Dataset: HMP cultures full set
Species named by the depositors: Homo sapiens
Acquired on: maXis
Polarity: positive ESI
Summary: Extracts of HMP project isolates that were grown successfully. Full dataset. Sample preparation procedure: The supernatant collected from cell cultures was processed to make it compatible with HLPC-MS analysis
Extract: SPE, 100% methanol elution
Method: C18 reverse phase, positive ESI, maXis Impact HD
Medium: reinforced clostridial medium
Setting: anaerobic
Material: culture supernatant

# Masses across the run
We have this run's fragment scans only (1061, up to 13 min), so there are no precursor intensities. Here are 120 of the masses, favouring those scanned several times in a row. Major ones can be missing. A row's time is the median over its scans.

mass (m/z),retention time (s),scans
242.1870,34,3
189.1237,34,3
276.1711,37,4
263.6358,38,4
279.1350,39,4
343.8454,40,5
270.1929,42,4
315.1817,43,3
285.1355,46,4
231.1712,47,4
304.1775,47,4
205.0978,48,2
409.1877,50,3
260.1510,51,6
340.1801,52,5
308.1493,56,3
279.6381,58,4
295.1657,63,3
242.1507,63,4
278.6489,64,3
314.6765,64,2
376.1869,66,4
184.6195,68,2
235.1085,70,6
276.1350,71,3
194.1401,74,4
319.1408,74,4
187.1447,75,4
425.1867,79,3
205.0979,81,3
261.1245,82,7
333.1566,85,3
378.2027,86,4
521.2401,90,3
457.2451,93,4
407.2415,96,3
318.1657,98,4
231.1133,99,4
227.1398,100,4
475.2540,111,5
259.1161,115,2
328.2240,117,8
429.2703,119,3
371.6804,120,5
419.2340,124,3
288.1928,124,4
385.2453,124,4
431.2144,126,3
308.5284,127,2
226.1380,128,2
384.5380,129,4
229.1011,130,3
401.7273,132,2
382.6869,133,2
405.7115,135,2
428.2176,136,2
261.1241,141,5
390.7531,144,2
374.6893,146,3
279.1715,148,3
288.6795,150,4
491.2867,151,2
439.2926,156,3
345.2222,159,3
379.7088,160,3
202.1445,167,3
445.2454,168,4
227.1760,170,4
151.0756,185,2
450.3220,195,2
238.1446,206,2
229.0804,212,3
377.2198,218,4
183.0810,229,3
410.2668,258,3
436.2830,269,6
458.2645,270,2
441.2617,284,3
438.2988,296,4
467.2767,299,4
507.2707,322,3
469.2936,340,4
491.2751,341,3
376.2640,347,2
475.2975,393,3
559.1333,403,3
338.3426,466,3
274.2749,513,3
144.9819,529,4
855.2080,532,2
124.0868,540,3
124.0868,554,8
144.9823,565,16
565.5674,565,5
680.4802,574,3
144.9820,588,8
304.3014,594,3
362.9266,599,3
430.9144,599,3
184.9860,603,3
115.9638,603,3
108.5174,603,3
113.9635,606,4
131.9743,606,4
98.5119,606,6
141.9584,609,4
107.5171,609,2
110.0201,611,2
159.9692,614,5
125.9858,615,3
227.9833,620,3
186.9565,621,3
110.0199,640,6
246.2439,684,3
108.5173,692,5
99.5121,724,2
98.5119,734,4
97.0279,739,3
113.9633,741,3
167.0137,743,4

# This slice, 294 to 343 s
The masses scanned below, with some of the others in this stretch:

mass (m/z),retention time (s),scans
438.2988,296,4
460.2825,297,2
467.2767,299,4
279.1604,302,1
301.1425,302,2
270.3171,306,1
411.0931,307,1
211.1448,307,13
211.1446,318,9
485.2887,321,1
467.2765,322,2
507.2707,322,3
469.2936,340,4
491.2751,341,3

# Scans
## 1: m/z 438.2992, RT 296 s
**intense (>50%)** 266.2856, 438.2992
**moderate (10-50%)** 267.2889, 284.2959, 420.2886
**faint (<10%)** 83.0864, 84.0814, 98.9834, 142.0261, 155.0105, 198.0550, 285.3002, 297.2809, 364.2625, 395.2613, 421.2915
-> Ion formula C21H45NO6P+; adduct and structure open.

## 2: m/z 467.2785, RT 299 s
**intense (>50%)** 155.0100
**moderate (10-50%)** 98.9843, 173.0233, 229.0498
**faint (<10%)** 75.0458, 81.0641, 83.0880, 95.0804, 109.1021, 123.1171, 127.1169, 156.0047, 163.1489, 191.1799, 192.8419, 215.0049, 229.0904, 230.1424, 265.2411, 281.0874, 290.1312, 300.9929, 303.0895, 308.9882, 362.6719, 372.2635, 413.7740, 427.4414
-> Tentative composition C22H44O8P+. Class: Glycerophospholipids.
Fragment ions: 191.1799: C14H23+; 155.0100: C3H8O5P+; 123.1171: C9H15+; 98.9843: H4O4P+

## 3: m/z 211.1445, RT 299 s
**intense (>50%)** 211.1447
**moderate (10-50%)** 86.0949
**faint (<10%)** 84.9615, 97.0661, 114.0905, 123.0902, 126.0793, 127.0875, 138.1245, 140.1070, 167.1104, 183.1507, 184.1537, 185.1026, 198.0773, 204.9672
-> C11H19N2O2+; most likely C11H18N2O2 as [M+H]+. No structure assigned.

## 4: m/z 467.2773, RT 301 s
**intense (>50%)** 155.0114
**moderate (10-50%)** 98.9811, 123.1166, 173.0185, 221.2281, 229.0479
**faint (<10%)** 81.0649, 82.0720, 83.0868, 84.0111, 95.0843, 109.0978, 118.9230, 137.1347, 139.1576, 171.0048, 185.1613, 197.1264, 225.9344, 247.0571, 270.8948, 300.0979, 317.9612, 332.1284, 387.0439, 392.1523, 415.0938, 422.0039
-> Tentative composition C22H44O8P+.

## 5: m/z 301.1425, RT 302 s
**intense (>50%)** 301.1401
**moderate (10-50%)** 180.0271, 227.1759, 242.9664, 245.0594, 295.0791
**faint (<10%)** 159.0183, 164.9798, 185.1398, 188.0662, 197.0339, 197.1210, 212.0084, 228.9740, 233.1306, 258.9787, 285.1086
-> Tentative composition C16H22NaO4+. A better scan would help confirm this.

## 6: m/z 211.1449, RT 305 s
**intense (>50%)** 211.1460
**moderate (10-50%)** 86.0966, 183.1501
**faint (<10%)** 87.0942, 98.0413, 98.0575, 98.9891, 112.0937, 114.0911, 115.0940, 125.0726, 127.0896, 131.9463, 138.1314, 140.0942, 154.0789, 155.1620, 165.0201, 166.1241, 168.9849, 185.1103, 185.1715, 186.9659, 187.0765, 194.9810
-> Precursor loses CO to 183.1501. Fragments with one fitting formula: 114.0911 C6H12NO+, 86.0966 C5H12N+. Often a marker: 86.0966 (leucine or isoleucine immonium); isomers are possible.

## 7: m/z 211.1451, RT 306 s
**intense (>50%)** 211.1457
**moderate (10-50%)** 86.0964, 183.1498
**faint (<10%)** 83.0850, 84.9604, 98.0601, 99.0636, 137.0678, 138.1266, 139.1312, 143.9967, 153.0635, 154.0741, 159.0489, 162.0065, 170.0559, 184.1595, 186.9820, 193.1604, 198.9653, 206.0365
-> Precursor loses CO to 183.1498. Fragments with one fitting formula: 98.0601 C5H8NO+, 86.0964 C5H12N+, 83.0850 C6H11+. Often a marker: 86.0964 (leucine or isoleucine immonium); isomers are possible.

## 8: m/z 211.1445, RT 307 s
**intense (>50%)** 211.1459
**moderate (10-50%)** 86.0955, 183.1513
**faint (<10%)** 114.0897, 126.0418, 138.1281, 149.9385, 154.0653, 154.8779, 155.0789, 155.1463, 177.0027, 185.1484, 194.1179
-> Precursor loses NH3 to 194.1179. Fragments with one fitting formula: 138.1281 C9H16N+.

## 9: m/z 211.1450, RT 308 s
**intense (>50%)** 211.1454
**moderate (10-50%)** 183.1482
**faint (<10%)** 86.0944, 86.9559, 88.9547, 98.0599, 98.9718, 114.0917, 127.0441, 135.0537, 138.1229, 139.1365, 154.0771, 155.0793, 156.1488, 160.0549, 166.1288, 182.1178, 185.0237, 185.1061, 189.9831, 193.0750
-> [M+H]+ of C11H18N2O2; probably Cyclo(proline-leucine), CC(C)CC1NC(=O)C2CCCN2C1=O or a near isomer.

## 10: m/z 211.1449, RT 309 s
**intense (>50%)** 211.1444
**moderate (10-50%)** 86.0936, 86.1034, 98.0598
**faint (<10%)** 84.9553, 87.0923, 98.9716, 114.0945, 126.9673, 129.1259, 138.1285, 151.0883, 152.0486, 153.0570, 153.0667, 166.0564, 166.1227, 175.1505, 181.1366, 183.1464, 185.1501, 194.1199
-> [M+H]+ of C11H18N2O2; a weak lead is Cyclo(proline-leucine), CC(C)CC1NC(=O)C2CCCN2C1=O or something close to it.

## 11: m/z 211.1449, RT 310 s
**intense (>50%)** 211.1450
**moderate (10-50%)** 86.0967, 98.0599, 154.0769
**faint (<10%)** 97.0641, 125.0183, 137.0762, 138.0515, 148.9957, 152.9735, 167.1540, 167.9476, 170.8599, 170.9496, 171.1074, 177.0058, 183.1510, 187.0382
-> Tentative composition C11H19N2O2+.

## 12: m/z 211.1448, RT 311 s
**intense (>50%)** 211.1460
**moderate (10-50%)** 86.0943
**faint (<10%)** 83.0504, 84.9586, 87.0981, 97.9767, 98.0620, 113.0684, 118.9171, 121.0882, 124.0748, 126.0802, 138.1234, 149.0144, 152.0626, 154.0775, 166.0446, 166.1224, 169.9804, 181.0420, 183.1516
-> Precursor loses CH3NO to 166.1224. Fragments with one fitting formula: 166.1224 C10H16NO+.

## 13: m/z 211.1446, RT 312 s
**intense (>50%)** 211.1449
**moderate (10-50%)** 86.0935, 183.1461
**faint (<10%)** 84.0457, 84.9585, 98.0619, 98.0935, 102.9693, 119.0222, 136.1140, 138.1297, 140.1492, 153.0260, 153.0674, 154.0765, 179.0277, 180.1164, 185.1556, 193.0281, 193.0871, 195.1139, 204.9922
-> Tentative composition C11H19N2O2+.

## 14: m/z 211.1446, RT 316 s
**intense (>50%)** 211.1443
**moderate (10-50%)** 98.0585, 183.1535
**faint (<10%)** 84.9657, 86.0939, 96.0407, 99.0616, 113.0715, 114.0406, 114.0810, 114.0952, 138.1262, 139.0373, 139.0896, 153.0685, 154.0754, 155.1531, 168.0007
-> Ion formula C11H19N2O2+; adduct and structure open.

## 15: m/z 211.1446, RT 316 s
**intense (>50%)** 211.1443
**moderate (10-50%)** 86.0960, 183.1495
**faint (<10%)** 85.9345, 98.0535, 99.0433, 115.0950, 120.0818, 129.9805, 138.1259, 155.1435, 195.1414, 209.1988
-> C11H19N2O2+; most likely C11H18N2O2 as [M+H]+. No structure assigned.
Chance of each structure for C11H18N2O2 [M+H]+: Cyclo(proline-leucine), CC(C)CC1NC(=O)C2CCCN2C1=O: 29%; none of these: 71%
Fragment ions: 211.1443: C11H19N2O2+ (precursor); 183.1495: C10H19N2O+ (loss of CO); 155.1435: C10H19O+ (loss of CN2O); 99.0433: C5H7O2+; 86.0960: C5H12N+

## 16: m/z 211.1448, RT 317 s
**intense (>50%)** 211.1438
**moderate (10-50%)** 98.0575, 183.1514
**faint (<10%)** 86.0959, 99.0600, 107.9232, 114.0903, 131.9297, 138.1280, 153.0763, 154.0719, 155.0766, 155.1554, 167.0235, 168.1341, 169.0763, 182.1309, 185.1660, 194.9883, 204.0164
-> Ion formula C11H19N2O2+; adduct and structure open.

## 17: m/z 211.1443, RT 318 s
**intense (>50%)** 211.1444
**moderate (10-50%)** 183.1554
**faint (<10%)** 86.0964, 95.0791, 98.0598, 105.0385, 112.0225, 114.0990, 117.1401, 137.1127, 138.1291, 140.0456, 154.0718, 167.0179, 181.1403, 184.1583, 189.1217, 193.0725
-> Ion formula C11H19N2O2+; adduct and structure open. A better scan would help confirm this.

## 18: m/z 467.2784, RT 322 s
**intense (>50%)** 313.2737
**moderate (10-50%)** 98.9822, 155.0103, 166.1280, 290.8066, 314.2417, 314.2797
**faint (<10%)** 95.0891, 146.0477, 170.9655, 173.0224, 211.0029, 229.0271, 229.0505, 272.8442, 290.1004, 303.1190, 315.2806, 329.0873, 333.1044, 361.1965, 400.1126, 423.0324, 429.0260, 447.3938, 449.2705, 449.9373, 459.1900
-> Ion formula C22H44O8P+; adduct and structure open.
Fragment ions: 313.2737: C19H37O3+; 303.1190: C10H24O8P+; 155.0103: C3H8O5P+

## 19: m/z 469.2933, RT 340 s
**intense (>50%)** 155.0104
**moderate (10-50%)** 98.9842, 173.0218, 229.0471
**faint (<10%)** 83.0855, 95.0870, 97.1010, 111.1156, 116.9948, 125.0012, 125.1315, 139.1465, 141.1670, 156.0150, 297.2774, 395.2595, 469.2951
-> [M+H]+ of LPG O-16:1, C22H45O8P.
Fragment ions: 469.2951: C22H46O8P+ (precursor); 229.0471: C6H14O7P+; 173.0218: C3H10O6P+; 155.0104: C3H8O5P+; 98.9842: H4O4P+; 83.0855: C6H11+

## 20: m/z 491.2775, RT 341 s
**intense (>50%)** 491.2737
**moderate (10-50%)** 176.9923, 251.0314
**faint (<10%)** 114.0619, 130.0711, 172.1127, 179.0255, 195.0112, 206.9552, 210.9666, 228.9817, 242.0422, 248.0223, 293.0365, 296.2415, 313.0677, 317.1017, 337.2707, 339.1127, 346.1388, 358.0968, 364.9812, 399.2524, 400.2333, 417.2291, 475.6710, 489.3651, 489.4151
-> Comes out with scan 19, and together they fit one molecule, C22H45O8P, as [M+H]+ there and [M+Na]+ here. So this ion is probably C22H45NaO8P+.

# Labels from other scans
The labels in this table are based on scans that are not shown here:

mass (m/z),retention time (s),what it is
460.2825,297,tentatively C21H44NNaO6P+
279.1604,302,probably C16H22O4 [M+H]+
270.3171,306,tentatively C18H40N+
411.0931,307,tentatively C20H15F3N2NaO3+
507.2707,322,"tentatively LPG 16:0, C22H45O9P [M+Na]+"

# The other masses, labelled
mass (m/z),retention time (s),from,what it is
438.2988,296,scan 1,probably C21H45NO6P+
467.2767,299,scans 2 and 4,tentatively C22H44O8P+
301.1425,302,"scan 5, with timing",probably [M+Na]+ of the molecule that gives 279.1604 (C16H22O4)
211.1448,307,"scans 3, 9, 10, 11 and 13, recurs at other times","likely Cyclo(proline-leucine) or an isomer, C11H18N2O2 [M+H]+ (perhaps background, or a peak's tail)"
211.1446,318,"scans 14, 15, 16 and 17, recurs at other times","probably C11H18N2O2 [M+H]+ (perhaps background, or a peak's tail)"
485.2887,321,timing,probably [M+H]+ of the molecule that gives 507.2707 (tentatively LPG 16:0)
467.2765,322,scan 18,C22H44O8P+
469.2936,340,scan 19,"LPG O-16:1, C22H45O8P [M+H]+"
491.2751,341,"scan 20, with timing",probably [M+Na]+ of the molecule that gives 469.2936 (LPG O-16:1)

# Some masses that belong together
- At 302 s, 2 masses probably come from one molecule, C16H22O4: 279.1604 [M+H]+ and 301.1425 [M+Na]+.
- At 322 s, 2 masses probably come from one molecule, tentatively LPG 16:0 (C22H45O9P): 507.2707 [M+Na]+ and 485.2887 [M+H]+.
- At 340 s, 2 masses probably come from one molecule, LPG O-16:1 (C22H45O8P): 469.2936 [M+H]+ and 491.2751 [M+Na]+.